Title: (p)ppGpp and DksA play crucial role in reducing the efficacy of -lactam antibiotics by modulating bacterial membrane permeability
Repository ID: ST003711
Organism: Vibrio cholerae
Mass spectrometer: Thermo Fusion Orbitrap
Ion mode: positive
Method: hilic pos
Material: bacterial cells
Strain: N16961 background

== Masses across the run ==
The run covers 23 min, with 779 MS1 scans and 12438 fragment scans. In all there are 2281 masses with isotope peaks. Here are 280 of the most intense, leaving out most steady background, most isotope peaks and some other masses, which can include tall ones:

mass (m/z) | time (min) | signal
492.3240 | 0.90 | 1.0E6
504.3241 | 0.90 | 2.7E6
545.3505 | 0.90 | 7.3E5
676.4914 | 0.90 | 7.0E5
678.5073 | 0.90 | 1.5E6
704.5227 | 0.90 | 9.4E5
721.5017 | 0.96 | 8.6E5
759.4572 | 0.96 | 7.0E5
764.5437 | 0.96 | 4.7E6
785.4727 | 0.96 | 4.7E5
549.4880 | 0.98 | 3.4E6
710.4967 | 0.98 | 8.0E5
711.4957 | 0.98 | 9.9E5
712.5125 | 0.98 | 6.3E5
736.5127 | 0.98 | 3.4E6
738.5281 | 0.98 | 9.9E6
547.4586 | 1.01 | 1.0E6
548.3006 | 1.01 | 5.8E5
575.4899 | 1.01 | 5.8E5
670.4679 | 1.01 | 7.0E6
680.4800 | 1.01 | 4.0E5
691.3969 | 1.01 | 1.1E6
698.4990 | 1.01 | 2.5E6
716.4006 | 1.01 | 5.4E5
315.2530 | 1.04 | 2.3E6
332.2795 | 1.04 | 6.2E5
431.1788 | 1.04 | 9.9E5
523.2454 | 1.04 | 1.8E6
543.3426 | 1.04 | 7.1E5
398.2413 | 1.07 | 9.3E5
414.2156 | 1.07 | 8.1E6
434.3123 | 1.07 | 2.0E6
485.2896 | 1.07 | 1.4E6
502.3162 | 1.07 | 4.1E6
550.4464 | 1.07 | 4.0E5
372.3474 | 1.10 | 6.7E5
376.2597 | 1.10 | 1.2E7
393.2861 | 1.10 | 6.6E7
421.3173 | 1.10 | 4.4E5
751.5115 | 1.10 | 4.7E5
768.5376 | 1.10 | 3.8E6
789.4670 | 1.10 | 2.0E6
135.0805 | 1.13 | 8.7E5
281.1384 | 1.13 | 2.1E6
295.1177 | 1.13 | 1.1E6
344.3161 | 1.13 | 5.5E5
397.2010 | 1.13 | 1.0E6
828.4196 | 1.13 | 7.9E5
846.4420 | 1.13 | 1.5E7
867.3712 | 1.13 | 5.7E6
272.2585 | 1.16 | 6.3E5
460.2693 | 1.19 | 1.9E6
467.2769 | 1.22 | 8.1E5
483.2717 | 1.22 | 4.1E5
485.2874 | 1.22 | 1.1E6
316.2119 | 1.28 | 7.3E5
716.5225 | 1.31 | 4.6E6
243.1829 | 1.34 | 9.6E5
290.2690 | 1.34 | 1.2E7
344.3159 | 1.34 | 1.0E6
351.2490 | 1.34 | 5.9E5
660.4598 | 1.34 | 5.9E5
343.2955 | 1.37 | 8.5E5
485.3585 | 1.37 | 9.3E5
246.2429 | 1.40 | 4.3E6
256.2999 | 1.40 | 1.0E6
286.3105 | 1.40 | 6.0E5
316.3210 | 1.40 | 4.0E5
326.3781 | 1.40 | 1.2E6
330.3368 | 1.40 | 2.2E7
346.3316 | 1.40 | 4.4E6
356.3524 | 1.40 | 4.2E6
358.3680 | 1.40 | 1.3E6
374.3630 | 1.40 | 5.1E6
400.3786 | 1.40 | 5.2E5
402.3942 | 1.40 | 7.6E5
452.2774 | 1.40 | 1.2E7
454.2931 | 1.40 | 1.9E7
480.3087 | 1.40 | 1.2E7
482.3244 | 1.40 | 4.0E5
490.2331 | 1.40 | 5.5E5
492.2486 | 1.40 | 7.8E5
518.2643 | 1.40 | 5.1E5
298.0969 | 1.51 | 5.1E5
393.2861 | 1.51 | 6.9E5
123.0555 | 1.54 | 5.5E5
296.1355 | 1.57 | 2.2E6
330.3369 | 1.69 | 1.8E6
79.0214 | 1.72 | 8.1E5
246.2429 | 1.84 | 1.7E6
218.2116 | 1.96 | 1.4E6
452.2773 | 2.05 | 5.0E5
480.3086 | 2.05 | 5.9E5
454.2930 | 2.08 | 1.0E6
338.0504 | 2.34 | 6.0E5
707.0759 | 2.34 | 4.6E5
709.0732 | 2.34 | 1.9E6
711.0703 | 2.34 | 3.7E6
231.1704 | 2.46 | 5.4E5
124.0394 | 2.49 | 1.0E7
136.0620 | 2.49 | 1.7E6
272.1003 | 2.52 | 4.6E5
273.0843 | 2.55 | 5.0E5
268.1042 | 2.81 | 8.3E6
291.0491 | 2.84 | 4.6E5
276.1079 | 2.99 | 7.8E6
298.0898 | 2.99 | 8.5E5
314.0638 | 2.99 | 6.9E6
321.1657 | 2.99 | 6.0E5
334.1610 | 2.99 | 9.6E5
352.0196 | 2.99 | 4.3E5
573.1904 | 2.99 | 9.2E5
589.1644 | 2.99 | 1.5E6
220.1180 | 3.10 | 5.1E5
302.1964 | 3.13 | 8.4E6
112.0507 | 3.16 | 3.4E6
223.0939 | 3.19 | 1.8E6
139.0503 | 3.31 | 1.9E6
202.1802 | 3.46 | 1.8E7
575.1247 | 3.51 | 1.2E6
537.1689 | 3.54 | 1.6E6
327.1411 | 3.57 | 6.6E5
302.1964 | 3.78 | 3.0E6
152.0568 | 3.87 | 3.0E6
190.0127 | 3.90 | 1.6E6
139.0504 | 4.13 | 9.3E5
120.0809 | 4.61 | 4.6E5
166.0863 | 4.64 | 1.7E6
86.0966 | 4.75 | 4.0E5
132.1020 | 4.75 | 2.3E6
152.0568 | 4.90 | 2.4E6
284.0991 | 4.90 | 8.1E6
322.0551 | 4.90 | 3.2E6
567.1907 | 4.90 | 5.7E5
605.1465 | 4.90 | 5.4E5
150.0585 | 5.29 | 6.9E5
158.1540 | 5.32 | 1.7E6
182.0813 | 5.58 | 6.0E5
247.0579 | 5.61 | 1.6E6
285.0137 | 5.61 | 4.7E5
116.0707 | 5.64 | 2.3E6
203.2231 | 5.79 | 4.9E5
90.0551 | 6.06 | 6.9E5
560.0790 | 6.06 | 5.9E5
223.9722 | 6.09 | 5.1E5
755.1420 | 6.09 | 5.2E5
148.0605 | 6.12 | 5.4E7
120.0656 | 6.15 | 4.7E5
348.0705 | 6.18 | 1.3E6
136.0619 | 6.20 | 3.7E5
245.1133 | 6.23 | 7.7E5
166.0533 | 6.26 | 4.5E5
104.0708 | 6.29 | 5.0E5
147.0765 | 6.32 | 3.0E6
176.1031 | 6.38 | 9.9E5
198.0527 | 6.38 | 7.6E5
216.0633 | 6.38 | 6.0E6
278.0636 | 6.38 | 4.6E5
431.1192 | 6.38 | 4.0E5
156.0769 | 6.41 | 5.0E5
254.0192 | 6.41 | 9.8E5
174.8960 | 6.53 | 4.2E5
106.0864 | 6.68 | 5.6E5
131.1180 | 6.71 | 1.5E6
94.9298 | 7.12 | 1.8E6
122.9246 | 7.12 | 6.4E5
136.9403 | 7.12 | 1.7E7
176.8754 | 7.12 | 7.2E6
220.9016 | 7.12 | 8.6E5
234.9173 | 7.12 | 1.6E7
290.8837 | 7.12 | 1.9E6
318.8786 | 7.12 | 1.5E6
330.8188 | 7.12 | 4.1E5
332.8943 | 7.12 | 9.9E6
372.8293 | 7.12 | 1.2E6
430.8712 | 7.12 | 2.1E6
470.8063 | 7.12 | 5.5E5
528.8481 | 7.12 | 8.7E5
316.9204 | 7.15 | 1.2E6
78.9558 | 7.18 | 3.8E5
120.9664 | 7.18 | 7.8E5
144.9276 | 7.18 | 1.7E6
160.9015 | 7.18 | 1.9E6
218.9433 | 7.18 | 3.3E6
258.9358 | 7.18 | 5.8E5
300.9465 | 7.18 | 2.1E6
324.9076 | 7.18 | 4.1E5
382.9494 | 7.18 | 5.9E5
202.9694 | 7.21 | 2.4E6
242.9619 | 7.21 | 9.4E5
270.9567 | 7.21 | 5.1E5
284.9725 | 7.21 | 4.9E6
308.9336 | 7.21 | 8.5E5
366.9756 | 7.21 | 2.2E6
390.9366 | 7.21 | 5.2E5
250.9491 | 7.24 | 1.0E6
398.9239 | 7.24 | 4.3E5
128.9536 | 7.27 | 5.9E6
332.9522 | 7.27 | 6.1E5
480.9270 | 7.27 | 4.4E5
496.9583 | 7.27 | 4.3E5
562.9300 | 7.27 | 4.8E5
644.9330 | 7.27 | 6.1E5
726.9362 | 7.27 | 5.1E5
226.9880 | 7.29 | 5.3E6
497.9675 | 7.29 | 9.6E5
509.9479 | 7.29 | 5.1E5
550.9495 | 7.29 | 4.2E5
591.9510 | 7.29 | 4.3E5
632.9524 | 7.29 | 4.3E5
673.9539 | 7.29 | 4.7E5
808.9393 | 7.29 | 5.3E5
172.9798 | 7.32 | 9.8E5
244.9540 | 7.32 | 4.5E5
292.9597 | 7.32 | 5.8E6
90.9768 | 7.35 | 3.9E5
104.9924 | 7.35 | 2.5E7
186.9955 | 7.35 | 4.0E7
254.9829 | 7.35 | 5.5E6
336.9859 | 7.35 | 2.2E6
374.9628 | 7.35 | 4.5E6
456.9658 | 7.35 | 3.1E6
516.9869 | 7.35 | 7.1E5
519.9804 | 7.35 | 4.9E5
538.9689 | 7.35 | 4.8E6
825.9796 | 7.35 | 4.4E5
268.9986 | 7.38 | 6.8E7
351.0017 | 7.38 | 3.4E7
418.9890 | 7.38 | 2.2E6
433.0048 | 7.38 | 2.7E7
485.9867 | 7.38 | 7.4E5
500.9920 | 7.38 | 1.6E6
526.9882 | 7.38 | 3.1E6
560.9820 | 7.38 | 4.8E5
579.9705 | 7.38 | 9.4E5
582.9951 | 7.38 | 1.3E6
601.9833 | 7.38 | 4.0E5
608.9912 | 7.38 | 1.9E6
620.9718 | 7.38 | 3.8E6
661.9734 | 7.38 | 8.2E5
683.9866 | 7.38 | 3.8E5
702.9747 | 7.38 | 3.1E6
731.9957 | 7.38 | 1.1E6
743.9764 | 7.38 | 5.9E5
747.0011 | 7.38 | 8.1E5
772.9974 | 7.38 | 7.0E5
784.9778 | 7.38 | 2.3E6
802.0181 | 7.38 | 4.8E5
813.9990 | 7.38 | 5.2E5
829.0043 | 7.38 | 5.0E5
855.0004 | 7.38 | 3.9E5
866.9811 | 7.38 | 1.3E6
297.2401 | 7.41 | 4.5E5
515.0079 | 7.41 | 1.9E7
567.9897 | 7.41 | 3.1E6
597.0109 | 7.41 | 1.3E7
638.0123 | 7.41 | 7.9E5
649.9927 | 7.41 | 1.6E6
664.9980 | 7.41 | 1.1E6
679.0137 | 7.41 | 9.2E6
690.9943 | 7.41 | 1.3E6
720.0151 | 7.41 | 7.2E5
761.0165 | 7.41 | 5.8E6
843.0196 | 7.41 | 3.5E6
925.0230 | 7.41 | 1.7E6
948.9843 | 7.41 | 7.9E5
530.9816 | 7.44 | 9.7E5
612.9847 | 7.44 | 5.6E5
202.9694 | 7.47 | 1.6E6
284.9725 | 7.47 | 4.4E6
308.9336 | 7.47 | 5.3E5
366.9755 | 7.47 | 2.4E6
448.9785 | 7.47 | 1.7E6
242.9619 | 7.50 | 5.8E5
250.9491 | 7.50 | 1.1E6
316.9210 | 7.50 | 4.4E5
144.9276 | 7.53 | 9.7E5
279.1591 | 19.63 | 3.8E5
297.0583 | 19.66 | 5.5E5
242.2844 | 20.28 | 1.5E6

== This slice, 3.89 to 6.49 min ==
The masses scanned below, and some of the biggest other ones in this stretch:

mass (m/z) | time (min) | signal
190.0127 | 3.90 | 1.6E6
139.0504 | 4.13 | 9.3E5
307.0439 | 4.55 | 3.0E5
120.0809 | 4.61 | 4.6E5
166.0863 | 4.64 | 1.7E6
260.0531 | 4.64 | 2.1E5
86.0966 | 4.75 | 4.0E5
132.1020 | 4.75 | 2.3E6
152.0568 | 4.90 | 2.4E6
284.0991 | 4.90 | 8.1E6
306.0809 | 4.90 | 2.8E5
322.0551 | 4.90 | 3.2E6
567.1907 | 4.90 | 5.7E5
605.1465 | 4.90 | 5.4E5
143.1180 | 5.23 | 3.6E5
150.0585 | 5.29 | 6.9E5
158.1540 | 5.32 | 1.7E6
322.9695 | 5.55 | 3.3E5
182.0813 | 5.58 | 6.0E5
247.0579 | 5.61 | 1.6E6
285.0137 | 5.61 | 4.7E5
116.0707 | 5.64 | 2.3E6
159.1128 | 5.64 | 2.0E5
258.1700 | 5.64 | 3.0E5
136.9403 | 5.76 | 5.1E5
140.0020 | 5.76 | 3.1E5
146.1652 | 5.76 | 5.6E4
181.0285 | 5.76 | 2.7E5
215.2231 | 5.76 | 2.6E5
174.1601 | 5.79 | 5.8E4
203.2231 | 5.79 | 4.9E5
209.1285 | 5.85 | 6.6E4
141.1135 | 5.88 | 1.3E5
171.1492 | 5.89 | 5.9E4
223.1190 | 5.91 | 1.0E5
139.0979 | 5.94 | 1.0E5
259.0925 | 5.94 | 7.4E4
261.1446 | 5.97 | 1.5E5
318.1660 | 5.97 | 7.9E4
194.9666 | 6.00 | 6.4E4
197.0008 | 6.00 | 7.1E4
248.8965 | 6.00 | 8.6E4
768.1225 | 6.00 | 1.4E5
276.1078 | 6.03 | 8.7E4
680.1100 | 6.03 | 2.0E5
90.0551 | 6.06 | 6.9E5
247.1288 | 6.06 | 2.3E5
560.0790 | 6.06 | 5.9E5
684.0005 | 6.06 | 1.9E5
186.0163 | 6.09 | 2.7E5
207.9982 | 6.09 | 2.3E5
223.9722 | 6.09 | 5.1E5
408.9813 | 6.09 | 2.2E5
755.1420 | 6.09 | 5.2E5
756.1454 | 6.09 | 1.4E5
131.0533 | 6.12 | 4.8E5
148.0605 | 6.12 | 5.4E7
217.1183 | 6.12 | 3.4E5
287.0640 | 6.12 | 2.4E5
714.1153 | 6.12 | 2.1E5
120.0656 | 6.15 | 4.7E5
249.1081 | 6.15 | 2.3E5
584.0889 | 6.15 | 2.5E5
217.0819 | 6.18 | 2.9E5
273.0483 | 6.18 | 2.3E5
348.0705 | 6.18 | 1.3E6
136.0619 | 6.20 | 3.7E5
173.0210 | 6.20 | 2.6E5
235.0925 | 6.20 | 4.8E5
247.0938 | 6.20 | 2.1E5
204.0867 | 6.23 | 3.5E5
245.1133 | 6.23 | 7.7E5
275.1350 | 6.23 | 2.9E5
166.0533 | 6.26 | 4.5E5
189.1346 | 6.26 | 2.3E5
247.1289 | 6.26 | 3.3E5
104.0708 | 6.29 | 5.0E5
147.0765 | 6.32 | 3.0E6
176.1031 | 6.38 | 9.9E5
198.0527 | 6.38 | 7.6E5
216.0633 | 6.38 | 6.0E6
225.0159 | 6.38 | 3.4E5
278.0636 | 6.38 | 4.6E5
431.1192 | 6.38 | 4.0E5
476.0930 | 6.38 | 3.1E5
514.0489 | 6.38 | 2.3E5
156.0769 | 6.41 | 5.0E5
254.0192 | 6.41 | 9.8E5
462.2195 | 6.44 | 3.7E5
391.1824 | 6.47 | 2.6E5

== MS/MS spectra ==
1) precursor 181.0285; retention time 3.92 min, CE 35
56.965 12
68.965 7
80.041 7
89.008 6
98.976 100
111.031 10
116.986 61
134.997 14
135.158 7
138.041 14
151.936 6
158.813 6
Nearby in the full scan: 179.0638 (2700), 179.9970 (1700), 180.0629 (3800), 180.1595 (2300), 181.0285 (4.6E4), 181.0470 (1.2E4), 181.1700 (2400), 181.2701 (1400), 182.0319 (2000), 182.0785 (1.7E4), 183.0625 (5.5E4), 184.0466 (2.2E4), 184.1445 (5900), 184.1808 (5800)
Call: Reads as inorganic or metal-containing ion. Estimated probability 0.80.

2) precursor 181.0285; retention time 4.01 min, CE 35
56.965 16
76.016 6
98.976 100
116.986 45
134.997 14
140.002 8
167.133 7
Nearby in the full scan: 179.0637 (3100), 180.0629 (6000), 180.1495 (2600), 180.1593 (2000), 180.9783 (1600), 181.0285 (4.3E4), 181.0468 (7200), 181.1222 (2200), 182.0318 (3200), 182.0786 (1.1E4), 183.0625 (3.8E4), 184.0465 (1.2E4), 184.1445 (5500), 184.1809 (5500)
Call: Reads as inorganic or metal-containing ion. Estimated probability 0.80.

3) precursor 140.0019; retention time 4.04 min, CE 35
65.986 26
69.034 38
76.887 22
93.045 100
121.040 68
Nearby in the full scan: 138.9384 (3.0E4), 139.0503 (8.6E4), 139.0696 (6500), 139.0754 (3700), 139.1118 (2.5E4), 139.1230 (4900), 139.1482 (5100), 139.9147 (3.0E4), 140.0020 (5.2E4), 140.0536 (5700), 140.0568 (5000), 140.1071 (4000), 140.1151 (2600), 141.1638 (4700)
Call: Unassigned.

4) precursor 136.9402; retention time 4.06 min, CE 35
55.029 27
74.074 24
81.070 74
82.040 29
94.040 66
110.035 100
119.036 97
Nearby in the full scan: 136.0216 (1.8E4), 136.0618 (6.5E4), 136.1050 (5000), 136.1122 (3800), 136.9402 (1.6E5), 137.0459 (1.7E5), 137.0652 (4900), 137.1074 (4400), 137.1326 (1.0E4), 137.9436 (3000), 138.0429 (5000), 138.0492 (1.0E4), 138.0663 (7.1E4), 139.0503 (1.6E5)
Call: No annotation. The spectrum may be mixed.

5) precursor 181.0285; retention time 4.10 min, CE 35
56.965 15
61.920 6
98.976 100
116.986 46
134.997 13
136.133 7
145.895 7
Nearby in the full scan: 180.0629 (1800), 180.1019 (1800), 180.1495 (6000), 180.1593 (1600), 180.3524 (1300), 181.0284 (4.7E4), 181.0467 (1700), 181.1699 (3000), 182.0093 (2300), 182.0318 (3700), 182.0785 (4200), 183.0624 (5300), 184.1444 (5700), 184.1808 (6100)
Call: Reads as inorganic or metal-containing ion. Estimated probability 0.80.

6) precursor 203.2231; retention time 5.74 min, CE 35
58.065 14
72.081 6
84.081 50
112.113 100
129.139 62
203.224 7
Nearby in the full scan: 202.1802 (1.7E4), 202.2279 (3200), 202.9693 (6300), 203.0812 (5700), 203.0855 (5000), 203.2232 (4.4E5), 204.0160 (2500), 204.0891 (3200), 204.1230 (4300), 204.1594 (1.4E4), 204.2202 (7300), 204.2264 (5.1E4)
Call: [M+H]+, C10H26N4, NCCCNCCCCNCCCN, Spermine [level 2]. Belongs to Organic nitrogen compounds / Organonitrogen compounds.
Assigned peaks:
- 58.065: C3H8N+
- 72.081: C4H10N+
- 84.081: C5H10N+
- 129.139: C7H17N2+ from *CCCCNCCCN
- 203.224: C10H27N4+ precursor

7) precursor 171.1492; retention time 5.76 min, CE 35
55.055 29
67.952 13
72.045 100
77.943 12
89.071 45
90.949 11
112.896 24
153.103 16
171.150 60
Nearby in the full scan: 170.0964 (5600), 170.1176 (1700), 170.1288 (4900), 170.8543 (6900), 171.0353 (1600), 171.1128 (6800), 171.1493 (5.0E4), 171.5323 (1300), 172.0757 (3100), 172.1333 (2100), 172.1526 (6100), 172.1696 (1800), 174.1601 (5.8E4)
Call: Ion C9H19N2O+, likely [M+H]+ of C9H18N2O; structure open. Estimated probability 0.93.
Chance of each structure for C9H18N2O [M+H]+:
- 3-Cyclohexyl-1,1-dimethylurea, CN(C)C(=O)NC1CCCCC1 (0.19)
- other (0.81)
Assigned peaks:
- 55.055: C4H7+
- 72.045: C3H6NO+
- 89.071: C3H9N2O+
- 171.150: C9H19N2O+ precursor

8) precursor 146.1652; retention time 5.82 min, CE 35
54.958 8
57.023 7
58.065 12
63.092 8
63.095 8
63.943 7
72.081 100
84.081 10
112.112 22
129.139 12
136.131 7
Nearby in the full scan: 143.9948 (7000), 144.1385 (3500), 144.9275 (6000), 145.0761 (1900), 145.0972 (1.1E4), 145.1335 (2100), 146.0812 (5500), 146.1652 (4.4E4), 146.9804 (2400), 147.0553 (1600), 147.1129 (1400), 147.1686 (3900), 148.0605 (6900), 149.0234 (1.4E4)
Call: spermidine, C7H19N3, [M+H]+, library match (level 2). SMILES NCCCCNCCCN. (Organic nitrogen compounds > Organonitrogen compounds).
Assigned peaks:
- 58.065: C3H8N+
- 72.081: C4H10N+ from *CCCCN
- 129.139: C7H17N2+

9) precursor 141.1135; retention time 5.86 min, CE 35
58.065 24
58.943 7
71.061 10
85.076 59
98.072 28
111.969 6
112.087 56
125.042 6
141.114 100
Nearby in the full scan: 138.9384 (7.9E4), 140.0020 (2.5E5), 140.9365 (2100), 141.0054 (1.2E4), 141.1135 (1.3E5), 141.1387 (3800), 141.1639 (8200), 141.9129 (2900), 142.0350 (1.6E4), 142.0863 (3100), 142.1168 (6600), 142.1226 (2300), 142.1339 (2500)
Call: [M+H]+, C6H12N4, C1N2CN3CN1CN(C2)C3, Methenamine [level 2]. Compound class: Organoheterocyclic compounds > Triazinanes.
Assigned peaks:
- 58.065: C3H8N+
- 71.061: C3H7N2+
- 85.076: C4H9N2+
- 98.072: C4H8N3+
- 112.087: C5H10N3+
- 141.114: C6H13N4+ precursor

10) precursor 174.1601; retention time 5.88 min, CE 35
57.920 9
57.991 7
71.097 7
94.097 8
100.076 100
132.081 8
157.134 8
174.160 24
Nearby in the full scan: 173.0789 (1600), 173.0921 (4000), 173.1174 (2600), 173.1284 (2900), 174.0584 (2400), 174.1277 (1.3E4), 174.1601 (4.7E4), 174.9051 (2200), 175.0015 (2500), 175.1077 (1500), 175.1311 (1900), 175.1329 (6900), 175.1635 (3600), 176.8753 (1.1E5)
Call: Ion C8H20N3O+, likely [M+H]+ of C8H19N3O; structure open. A better scan would help confirm this. Estimated probability 0.73.
Assigned peaks:
- 100.076: C5H10NO+
- 157.134: C8H17N2O+
- 174.160: C8H20N3O+ precursor

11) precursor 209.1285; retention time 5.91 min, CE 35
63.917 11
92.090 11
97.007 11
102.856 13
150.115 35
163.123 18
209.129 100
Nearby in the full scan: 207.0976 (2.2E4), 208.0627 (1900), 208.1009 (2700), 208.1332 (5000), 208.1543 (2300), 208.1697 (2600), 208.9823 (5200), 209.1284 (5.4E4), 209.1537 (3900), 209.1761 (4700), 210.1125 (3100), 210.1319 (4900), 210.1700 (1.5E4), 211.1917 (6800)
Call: Composition C11H17N2O2+; not identified further. Estimated probability 0.98.
Assigned peaks:
- 150.115: C9H14N2+•
- 163.123: C10H15N2+
- 209.129: C11H17N2O2+ precursor

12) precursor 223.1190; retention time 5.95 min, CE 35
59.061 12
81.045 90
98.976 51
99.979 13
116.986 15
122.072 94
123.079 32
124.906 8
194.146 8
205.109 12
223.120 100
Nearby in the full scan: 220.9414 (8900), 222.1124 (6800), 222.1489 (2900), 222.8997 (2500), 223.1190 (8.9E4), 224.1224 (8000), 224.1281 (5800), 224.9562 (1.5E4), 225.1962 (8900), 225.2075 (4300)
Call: Neutral losses: H2O to 205.109.

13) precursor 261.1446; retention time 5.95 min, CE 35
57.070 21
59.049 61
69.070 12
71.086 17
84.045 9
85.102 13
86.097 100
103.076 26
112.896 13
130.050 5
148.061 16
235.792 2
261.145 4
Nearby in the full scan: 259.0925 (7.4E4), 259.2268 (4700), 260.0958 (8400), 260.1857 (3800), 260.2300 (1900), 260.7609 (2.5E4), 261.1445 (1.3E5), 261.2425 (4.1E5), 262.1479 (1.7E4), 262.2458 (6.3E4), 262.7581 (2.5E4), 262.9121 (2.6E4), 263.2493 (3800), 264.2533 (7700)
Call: Ion C11H21N2O5+, likely [M+H]+ of C11H20N2O5; structure open. Estimated probability 0.89. Class: Carboxylic acids and derivatives. The spectrum may be mixed.
Chance of each structure for C11H20N2O5 [M+H]+:
- Isoleucylglutamate, CCC(C)C(N)C(=O)NC(CCC(=O)O)C(=O)O (0.15)
- Leu-Glu, CC(C)CC(N)C(=O)NC(CCC(=O)O)C(=O)O (0.14)
- other (0.71)
Assigned peaks:
- 57.070: C4H9+
- 59.049: C3H7O+
- 69.070: C5H9+
- 71.086: C5H11+
- 84.045: C4H6NO+
- 85.102: C6H13+
- 86.097: C5H12N+
- 103.076: C5H11O2+
- 130.050: C5H8NO3+
- 148.061: C5H10NO4+
- 261.145: C11H21N2O5+ precursor

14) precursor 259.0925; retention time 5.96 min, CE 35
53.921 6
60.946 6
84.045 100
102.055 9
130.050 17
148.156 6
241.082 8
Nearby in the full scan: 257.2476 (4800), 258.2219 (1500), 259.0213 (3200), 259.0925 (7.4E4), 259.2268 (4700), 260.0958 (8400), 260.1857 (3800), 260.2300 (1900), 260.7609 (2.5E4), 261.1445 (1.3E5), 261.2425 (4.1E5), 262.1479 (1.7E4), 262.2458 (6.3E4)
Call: [M+H-H2O]+ of C10H16N2O7; a weak lead is Glu-glu, NC(CCC(=O)O)C(=O)NC(CCC(=O)O)C(=O)O or something close to it. Estimated probability 0.52. Class: Carboxylic acids and derivatives.
Assigned peaks:
- 84.045: C4H6NO+
- 102.055: C4H8NO2+
- 130.050: C5H8NO3+
- 241.082: C10H13N2O5+

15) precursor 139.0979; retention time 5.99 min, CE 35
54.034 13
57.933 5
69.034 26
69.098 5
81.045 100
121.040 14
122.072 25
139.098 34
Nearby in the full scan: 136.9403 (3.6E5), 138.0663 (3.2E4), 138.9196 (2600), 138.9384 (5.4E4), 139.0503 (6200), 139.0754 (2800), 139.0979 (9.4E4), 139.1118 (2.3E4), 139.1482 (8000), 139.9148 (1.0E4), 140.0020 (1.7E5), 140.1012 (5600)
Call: Composition C6H11N4+; not identified further. Estimated probability 1.00. Class: Diazines.
Assigned peaks:
- 54.034: C3H4N+
- 81.045: C4H5N2+
- 122.072: C6H8N3+
- 139.098: C6H11N4+ precursor

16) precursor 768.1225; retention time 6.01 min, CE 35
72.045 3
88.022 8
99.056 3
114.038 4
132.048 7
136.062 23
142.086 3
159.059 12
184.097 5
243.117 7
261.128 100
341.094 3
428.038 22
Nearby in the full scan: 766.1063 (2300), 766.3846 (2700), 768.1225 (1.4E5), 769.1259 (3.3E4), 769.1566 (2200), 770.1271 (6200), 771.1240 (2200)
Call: C21H36N7O16P3S, seen as [M+H]+. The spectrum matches Coenzyme a, CC(C)(COP(=O)(O)OP(=O)(O)OCC1OC(n2cnc3c(N)ncnc32)C(O)C1OP(=O)(O)O)C(O)C(=O)NCCC(=O)NCCS (MSI level 2). Stereochemistry is not determined.
Assigned peaks:
- 72.045: C3H6NO+
- 88.022: C3H6NS+
- 99.056: C4H7N2O+
- 114.038: C5H8NS+
- 132.048: C5H10NOS+ from *CCC(=O)NCCS
- 136.062: C5H6N5+ protonated adenine
- 159.059: C6H11N2OS+

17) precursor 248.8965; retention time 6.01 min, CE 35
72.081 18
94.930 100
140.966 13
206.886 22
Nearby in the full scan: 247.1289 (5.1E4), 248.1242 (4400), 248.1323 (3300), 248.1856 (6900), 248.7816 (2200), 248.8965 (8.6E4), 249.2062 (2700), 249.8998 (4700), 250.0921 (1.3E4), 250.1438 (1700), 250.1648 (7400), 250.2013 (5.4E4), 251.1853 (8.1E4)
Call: Reads as inorganic or metal-containing ion. Estimated probability 0.65.

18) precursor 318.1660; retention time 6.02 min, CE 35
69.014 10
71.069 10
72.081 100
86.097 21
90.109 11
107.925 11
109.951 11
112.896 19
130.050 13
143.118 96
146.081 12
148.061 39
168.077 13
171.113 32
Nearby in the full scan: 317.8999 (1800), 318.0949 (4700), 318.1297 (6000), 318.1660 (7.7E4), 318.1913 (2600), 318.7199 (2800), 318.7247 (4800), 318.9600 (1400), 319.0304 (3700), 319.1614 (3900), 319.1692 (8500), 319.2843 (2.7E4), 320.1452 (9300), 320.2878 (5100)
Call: Ion C13H24N3O6+, likely [M+H]+ of C13H23N3O6; structure open. Estimated probability 0.96. Class: Polypeptides.
Chance of each structure for C13H23N3O6 [M+H]+:
- Ala-Val-Glu, CC(N)C(=O)NC(C(=O)NC(CCC(=O)O)C(=O)O)C(C)C (0.47)
- other (0.53)
Assigned peaks:
- 72.081: C4H10N+
- 86.097: C5H12N+
- 130.050: C5H8NO3+
- 143.118: C7H15N2O+
- 148.061: C5H10NO4+
- 168.077: C7H10N3O2+
- 171.113: C8H15N2O2+

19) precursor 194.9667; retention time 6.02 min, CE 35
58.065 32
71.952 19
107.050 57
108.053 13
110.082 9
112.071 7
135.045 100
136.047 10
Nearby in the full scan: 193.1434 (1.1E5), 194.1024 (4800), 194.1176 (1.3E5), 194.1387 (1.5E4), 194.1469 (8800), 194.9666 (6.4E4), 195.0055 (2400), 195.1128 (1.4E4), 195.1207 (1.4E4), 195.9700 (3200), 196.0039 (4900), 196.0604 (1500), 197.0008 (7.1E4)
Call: No confident match or formula.

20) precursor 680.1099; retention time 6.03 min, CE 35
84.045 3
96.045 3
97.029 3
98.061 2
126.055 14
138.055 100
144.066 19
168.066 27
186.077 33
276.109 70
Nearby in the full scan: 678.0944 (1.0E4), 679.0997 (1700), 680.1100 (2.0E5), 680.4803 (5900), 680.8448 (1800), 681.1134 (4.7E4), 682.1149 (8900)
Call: Ion C20H32N3O19P2+, likely [M+H]+ of C20H31N3O19P2; structure open. Estimated probability 0.97. Class: Pyrimidine nucleotides.
Chance of each structure for C20H31N3O19P2 [M+H]+:
- UDP-N-acetylmuramic acid, CC(=O)NC1C(OP(=O)(O)OP(=O)(O)OCC2OC(n3ccc(=O)[nH]c3=O)C(O)C2O)OC(CO)C(O)C1OC(C)C(=O)O (0.46)
- CC(=O)NC1C(OP(=O)(O)OP(=O)(O)OCC2OC(n3ccc(=O)[nH]c3=O)C(O)C2O)OC(CO)C(O)C1OC(=O)CCO (0.07)
- other (0.47)
Assigned peaks:
- 126.055: C6H8NO2+
- 138.055: C7H8NO2+
- 144.066: C6H10NO3+
- 168.066: C8H10NO3+
- 186.077: C8H12NO4+
- 276.109: C11H18NO7+

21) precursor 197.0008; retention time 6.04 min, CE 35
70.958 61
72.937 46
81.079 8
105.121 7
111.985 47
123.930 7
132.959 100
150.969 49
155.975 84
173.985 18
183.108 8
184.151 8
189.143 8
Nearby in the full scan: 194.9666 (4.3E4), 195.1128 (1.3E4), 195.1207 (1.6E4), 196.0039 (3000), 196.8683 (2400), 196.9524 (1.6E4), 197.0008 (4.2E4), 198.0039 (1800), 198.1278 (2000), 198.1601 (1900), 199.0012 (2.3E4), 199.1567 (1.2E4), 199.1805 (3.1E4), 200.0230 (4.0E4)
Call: Reads as inorganic or metal-containing ion. Estimated probability 0.80.

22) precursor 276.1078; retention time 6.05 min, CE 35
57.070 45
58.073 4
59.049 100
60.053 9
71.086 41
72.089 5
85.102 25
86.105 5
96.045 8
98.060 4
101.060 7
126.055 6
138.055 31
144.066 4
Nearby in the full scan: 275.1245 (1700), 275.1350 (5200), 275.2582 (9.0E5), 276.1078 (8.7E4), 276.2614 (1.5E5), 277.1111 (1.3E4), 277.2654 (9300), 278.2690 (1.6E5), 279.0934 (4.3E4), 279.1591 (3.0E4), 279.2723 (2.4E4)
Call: Comes out with scan 20, which has this ion among its fragments, so it may be a piece formed before the scan. From this scan alone: Tentative composition C11H18NO7+. Estimated probability 0.77. The spectrum may be mixed.
Chance of each structure:
- CC(O)=NC1C2OCC(O2)C(O)C1OC(C)C(=O)O as [M+H]+ (0.24)
- N-Acetylmuramic Acid, CC(=O)NC1C(O)OC(CO)C(O)C1OC(C)C(=O)O as [M+H-H2O]+ (0.21)
- C=CC(=O)N(C(C)=O)C1C(O)OC(CO)C(O)C1O as [M+H]+ (0.04)
- other (0.51)
Assigned peaks:
- 57.070: C4H9+
- 59.049: C3H7O+
- 71.086: C5H11+
- 85.102: C6H13+
- 96.045: C5H6NO+
- 101.060: C5H9O2+
- 126.055: C6H8NO2+
- 138.055: C7H8NO2+

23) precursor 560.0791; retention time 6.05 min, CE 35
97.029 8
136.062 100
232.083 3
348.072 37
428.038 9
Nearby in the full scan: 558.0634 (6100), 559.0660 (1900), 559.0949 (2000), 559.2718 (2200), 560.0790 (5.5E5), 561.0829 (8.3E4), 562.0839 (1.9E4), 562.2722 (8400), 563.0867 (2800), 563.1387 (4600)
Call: Adenosine 5'-diphosphoribose, Nc1ncnc2c1ncn2C1OC(COP(=O)(O)OP(=O)(O)OCC(O)C(O)C(O)C=O)C(O)C1O or a close isomer (C15H23N5O14P2, [M+H]+). Estimated probability 1.00. Class: Purine nucleotides.
Chance of each structure for C15H23N5O14P2 [M+H]+:
- Adenosine 5'-diphosphoribose, Nc1ncnc2c1ncn2C1OC(COP(=O)(O)OP(=O)(O)OCC2OC(O)C(O)C2O)C(O)C1O (0.13)
- other (0.87)
Assigned peaks:
- 97.029: C5H5O2+
- 136.062: C5H6N5+
- 428.038: C10H16N5O10P2+

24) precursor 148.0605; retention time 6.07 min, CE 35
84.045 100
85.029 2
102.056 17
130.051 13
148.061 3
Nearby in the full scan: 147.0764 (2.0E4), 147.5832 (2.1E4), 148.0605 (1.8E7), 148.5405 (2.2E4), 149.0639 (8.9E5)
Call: glutamic acid, NC(CCC(=O)O)C(=O)O; C5H9NO4, [M+H]+. No standard was run. Estimated probability 0.94. Class: Carboxylic acids and derivatives.
Chance of each structure for C5H9NO4 [M+H]+:
- glutamic acid, NC(CCC(=O)O)C(=O)O (0.94)
- other (0.06)
Assigned peaks:
- 84.045: C4H6NO+
- 102.056: C4H8NO2+
- 130.051: C5H8NO3+
- 148.061: C5H10NO4+ precursor

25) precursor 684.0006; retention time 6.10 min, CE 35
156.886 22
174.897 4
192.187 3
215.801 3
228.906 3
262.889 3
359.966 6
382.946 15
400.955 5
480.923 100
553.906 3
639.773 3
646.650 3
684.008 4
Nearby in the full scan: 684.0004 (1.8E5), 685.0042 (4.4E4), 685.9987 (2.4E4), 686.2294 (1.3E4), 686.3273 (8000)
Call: Reads as inorganic or metal-containing ion. Estimated probability 0.80.

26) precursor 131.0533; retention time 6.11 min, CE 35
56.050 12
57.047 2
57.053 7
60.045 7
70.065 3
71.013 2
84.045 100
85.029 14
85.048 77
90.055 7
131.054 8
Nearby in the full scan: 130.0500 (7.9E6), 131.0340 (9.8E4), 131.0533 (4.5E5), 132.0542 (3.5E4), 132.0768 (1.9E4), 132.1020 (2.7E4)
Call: Ion C5H8NO3+, likely [M+H]+ of C5H7NO3; structure open. The selected precursor is its M+1 isotope peak. Estimated probability 0.78.

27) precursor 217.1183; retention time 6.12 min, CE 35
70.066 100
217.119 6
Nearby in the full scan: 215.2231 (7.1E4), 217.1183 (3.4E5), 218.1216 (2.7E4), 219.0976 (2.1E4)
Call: Composition C9H17N2O4+; not identified further. A better scan would help confirm this. Estimated probability 0.98.
Chance of each structure for C9H16N2O4 [M+H]+:
- 2,5-Bis(acetylamino)pentanoic acid, CC(=O)NCCCC(NC(C)=O)C(=O)O (0.11)
- prolylthreonine, CC(O)C(NC(=O)C1CCCN1)C(=O)O (0.03)
- other (0.86)
Assigned peaks:
- 70.066: C4H8N+
- 217.119: C9H17N2O4+ precursor

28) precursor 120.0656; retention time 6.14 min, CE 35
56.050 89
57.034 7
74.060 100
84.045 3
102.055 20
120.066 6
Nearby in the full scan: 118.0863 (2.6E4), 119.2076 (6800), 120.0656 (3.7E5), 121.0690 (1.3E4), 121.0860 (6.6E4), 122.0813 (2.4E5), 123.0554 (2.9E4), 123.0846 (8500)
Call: Composition C4H10NO3+; not identified further. Estimated probability 1.00.
Assigned peaks:
- 56.050: C3H6N+
- 57.034: C3H5O+
- 74.060: C3H8NO+
- 102.055: C4H8NO2+
- 120.066: C4H10NO3+ precursor

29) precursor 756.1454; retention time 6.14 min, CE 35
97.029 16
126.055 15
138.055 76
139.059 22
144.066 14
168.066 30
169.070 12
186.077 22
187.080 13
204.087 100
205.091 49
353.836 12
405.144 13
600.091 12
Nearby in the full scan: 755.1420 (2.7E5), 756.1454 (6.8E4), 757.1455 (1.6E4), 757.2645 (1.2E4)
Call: No annotation.

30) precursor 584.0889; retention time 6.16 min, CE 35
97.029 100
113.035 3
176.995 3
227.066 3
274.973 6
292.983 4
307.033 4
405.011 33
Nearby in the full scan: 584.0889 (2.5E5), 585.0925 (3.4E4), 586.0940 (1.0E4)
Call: Putatively Uridine diphosphate glucose (C15H24N2O17P2, [M+NH4]+): C1(CO)OC(OP(=O)(O)OP(=O)(O)OCC2OC(n3ccc(O)nc3=O)C(O)C2O)C(O)C(O)C1O Stereochemistry is not determined. Belongs to Nucleosides, nucleotides, and analogues / Pyrimidine nucleotides.
Assigned peaks:
- 97.029: C5H5O2+
- 113.035: C4H5N2O2+
- 176.995: C5H6O5P+
- 227.066: C9H11N2O5+
- 274.973: C5H9O9P2+
- 292.983: C5H11O10P2+
- 405.011: C9H15N2O12P2+

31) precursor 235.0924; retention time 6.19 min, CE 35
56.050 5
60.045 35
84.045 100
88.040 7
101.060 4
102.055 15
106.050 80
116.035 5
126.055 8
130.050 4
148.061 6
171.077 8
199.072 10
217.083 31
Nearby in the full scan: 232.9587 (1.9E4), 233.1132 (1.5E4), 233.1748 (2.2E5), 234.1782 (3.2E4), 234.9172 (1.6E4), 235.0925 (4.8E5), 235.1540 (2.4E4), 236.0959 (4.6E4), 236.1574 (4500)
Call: [M+H]+ of C8H14N2O6; a weak lead is H-glu-ser-oh, NC(CCC(=O)O)C(=O)NC(CO)C(=O)O or something close to it. Estimated probability 0.70. Class: Carboxylic acids and derivatives.
Assigned peaks:
- 56.050: C3H6N+
- 60.045: C2H6NO+
- 84.045: C4H6NO+
- 88.040: C3H6NO2+
- 101.060: C5H9O2+
- 102.055: C4H8NO2+
- 106.050: C3H8NO3+
- 116.035: C4H6NO3+
- 126.055: C6H8NO2+
- 148.061: C5H10NO4+
- 171.077: C7H11N2O3+
- 199.072: C8H11N2O4+
- 217.083: C8H13N2O5+

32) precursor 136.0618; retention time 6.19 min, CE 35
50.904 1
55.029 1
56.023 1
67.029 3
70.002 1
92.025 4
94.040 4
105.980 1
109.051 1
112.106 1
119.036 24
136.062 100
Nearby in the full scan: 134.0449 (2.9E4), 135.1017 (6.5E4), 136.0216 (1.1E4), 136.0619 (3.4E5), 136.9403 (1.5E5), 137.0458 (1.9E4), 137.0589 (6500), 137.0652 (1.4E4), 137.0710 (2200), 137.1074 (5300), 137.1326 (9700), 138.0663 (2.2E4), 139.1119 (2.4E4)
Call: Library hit: Adenine; C5H5N5; [M+H]+; Nc1ncnc2nc[nH]c12. Belongs to Organoheterocyclic compounds > Imidazopyrimidines.
Assigned peaks:
- 55.029: C2H3N2+
- 67.029: C3H3N2+
- 92.025: C4H2N3+
- 94.040: C4H4N3+
- 109.051: C4H5N4+
- 119.036: C5H3N4+
- 136.062: C5H6N5+ precursor

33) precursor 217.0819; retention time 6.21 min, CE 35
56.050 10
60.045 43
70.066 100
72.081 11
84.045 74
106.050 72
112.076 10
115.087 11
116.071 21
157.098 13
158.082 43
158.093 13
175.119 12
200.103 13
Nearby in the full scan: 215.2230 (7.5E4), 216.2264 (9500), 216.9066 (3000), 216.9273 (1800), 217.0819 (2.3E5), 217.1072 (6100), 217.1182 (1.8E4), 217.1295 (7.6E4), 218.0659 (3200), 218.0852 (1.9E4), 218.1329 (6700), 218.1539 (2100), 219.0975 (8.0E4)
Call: Elutes with scan 31, and together they fit one molecule, C8H14N2O6, as [M+H]+ there and [M+H-H2O]+ here. So this ion is probably C8H13N2O5+.
Assigned peaks:
- 56.050: C3H6N+
- 60.045: C2H6NO+
- 70.066: C4H8N+
- 72.081: C4H10N+
- 84.045: C4H6NO+
- 106.050: C3H8NO3+
- 112.076: C6H10NO+
- 115.087: C5H11N2O+
- 116.071: C5H10NO2+
- 158.082: C7H12NO3+

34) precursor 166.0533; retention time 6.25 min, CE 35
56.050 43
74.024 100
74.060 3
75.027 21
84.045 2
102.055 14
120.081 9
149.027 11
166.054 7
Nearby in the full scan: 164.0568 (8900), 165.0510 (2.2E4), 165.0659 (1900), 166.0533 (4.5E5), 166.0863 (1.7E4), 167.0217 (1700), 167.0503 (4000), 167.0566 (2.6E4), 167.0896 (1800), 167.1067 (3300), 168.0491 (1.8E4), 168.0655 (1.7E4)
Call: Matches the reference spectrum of Methionine sulfoxide. Formula C5H11NO3S, ion [M+H]+, structure C(=O)(O)C(N)CCS(C)=O.
Assigned peaks:
- 56.050: C3H6N+
- 74.024: C2H4NO2+
- 74.060: C3H8NO+
- 84.045: C4H6NO+
- 102.055: C4H8NO2+ from *CCC(N)C(=O)O
- 149.027: C5H9O3S+
- 166.054: C5H12NO3S+ precursor

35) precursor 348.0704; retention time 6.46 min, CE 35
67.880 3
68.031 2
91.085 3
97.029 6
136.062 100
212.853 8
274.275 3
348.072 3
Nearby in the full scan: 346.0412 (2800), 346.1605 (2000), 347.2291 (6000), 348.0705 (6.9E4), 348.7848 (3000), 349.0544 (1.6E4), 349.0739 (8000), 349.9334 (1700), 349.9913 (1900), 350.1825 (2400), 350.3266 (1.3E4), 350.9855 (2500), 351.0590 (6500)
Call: [M+H]+ of C10H14N5O7P, probably adenosine 5'-monophosphate, Nc1ncnc2c1ncn2C1OC(COP(=O)(O)O)C(O)C1O. Estimated probability 0.82. Class: Purine nucleotides.
Chance of each structure for C10H14N5O7P [M+H]+:
- adenosine 5'-monophosphate, Nc1ncnc2c1ncn2C1OC(COP(=O)(O)O)C(O)C1O (0.82)
- other (0.18)
Assigned peaks:
- 97.029: C5H5O2+
- 136.062: C5H6N5+ protonated adenine
- 348.072: C10H15N5O7P+ precursor

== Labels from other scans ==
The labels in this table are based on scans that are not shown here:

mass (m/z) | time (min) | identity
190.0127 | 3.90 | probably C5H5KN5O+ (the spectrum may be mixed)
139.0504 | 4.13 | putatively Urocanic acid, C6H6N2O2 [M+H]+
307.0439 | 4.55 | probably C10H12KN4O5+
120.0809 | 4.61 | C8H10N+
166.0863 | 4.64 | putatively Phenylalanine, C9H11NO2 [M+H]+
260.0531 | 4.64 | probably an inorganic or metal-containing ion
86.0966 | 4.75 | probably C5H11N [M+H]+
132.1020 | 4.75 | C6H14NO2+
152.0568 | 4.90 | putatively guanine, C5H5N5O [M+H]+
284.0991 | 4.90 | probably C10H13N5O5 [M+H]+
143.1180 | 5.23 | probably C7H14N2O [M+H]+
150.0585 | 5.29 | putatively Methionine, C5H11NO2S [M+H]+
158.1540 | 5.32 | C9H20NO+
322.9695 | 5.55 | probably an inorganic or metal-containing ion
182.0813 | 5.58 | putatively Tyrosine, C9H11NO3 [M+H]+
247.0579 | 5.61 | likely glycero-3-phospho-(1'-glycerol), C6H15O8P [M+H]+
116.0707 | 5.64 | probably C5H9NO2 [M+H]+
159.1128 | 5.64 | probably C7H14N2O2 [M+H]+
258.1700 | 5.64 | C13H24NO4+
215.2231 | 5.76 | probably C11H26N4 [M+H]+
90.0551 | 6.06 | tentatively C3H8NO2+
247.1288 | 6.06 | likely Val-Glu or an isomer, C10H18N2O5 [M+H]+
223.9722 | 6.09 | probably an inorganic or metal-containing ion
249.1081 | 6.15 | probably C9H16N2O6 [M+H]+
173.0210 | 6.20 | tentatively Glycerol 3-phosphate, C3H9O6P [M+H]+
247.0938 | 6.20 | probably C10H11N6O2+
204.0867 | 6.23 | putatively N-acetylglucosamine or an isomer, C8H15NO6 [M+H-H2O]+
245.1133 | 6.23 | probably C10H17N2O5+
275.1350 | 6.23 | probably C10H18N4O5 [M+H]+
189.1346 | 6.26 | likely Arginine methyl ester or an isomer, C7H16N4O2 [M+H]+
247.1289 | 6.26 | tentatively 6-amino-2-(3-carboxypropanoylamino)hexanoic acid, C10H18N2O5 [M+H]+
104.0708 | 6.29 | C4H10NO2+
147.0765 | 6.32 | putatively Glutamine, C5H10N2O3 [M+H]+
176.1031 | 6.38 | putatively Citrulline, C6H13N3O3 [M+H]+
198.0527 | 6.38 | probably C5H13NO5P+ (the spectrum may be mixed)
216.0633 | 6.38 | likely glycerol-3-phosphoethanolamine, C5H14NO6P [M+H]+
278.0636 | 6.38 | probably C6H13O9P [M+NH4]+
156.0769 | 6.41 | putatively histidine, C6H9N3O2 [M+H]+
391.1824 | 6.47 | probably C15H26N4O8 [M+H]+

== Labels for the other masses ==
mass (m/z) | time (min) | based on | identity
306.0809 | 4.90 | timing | probably [M+Na]+ of the molecule that gives 284.0991 (C10H13N5O5)
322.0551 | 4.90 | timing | probably [M+K]+ of the molecule that gives 284.0991 (C10H13N5O5)
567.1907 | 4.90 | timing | probably [2M+H]+ of the molecule that gives 284.0991 (C10H13N5O5)
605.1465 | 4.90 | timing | probably [2M+K]+ of the molecule that gives 284.0991 (C10H13N5O5)
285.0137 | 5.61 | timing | probably [M+K]+ of the molecule that gives 247.0579 (likely glycero-3-phospho-(1'-glycerol))
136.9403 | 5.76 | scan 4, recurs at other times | no label (perhaps background, or a peak's tail)
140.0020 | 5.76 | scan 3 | no label
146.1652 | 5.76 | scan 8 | putatively spermidine, C7H19N3 [M+H]+
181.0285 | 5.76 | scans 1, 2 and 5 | probably an inorganic or metal-containing ion
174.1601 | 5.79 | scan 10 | probably C8H19N3O [M+H]+
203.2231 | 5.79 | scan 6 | putatively Spermine, C10H26N4 [M+H]+
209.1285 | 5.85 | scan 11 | C11H17N2O2+
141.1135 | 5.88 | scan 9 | putatively Methenamine, C6H12N4 [M+H]+, usually a lab contaminant
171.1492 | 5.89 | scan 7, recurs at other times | probably C9H18N2O [M+H]+ (perhaps background, or a peak's tail)
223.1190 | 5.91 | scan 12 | no label
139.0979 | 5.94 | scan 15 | C6H11N4+
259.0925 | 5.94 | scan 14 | tentatively Glu-glu or an isomer, C10H16N2O7 [M+H-H2O]+
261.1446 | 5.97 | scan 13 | probably C11H20N2O5 [M+H]+ (the spectrum may be mixed)
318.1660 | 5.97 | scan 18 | probably C13H23N3O6 [M+H]+
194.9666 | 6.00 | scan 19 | no label
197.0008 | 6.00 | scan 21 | probably an inorganic or metal-containing ion
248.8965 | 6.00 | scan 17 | probably an inorganic or metal-containing ion
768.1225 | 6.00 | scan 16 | putatively Coenzyme a, C21H36N7O16P3S [M+H]+
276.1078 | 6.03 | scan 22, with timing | C11H18NO7+, probably an in-source fragment of the molecule that gives 680.1100 (C20H31N3O19P2)
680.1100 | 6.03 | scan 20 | probably C20H31N3O19P2 [M+H]+
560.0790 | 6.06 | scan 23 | Adenosine 5'-diphosphoribose or an isomer, C15H23N5O14P2 [M+H]+
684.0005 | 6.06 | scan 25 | probably an inorganic or metal-containing ion
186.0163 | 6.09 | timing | probably [M+K]+ of the molecule that gives 148.0605 (glutamic acid)
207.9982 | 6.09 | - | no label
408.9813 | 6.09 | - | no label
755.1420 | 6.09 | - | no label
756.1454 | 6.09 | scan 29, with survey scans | probably an isotope peak of 755.1420
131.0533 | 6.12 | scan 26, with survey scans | probably an isotope peak of 130.0500
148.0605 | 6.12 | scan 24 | glutamic acid, C5H9NO4 [M+H]+
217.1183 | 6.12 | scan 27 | probably C9H17N2O4+
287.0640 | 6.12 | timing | probably [M+K]+ of the molecule that gives 249.1081 (C9H16N2O6)
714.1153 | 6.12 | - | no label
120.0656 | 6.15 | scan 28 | C4H10NO3+
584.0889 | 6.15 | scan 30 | putatively Uridine diphosphate glucose or an isomer, C15H24N2O17P2 [M+NH4]+
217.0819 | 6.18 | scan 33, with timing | probably [M+H-H2O]+ of the molecule that gives 235.0925 (tentatively H-glu-ser-oh or an isomer)
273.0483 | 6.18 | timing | probably [M+K]+ of the molecule that gives 235.0925 (tentatively H-glu-ser-oh or an isomer)
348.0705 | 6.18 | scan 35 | likely adenosine 5'-monophosphate, C10H14N5O7P [M+H]+
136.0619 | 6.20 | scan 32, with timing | putatively Adenine, C5H5N5 [M+H]+, though it may just be an in-source fragment of the molecule that gives 348.0705 (likely adenosine 5'-monophosphate)
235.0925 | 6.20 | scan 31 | tentatively H-glu-ser-oh or an isomer, C8H14N2O6 [M+H]+
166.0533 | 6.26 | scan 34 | putatively Methionine sulfoxide, C5H11NO3S [M+H]+
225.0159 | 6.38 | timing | probably [M+H-2H2O]+ of the molecule that gives 278.0636 (C6H13O9P)
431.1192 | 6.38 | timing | probably [2M+H]+ of the molecule that gives 216.0633 (likely glycerol-3-phosphoethanolamine)
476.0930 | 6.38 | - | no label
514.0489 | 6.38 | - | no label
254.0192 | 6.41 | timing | probably [M+K]+ of the molecule that gives 216.0633 (likely glycerol-3-phosphoethanolamine)
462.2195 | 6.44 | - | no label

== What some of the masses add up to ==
- At 4.90 min, 5 masses probably come from one molecule, C10H13N5O5: 284.0991 [M+H]+, 306.0809 [M+Na]+, 322.0551 [M+K]+, 567.1907 [2M+H]+ and 605.1465 [2M+K]+.
- At 5.61 min, 2 masses probably come from one molecule, likely glycero-3-phospho-(1'-glycerol) (C6H15O8P): 247.0579 [M+H]+ and 285.0137 [M+K]+.
- At 6.03 min, 2 masses probably come from one molecule, C20H31N3O19P2: 680.1100 [M+H]+ and 276.1078 fragment.
- At 6.12 min, 2 masses probably come from one molecule, glutamic acid (C5H9NO4): 148.0605 [M+H]+ and 186.0163 [M+K]+.
- At 6.15 min, 2 masses probably come from one molecule, C9H16N2O6: 249.1081 [M+H]+ and 287.0640 [M+K]+.
- At 6.20 min, 3 masses probably come from one molecule, tentatively H-glu-ser-oh or an isomer (C8H14N2O6): 235.0925 [M+H]+, 273.0483 [M+K]+ and 217.0819 [M+H-H2O]+.
- At 6.38 min, 3 masses probably come from one molecule, likely glycerol-3-phosphoethanolamine (C5H14NO6P): 216.0633 [M+H]+, 254.0192 [M+K]+ and 431.1192 [2M+H]+.
- At 6.38 min, 2 masses probably come from one molecule, C6H13O9P: 278.0636 [M+NH4]+ and 225.0159 [M+H-2H2O]+.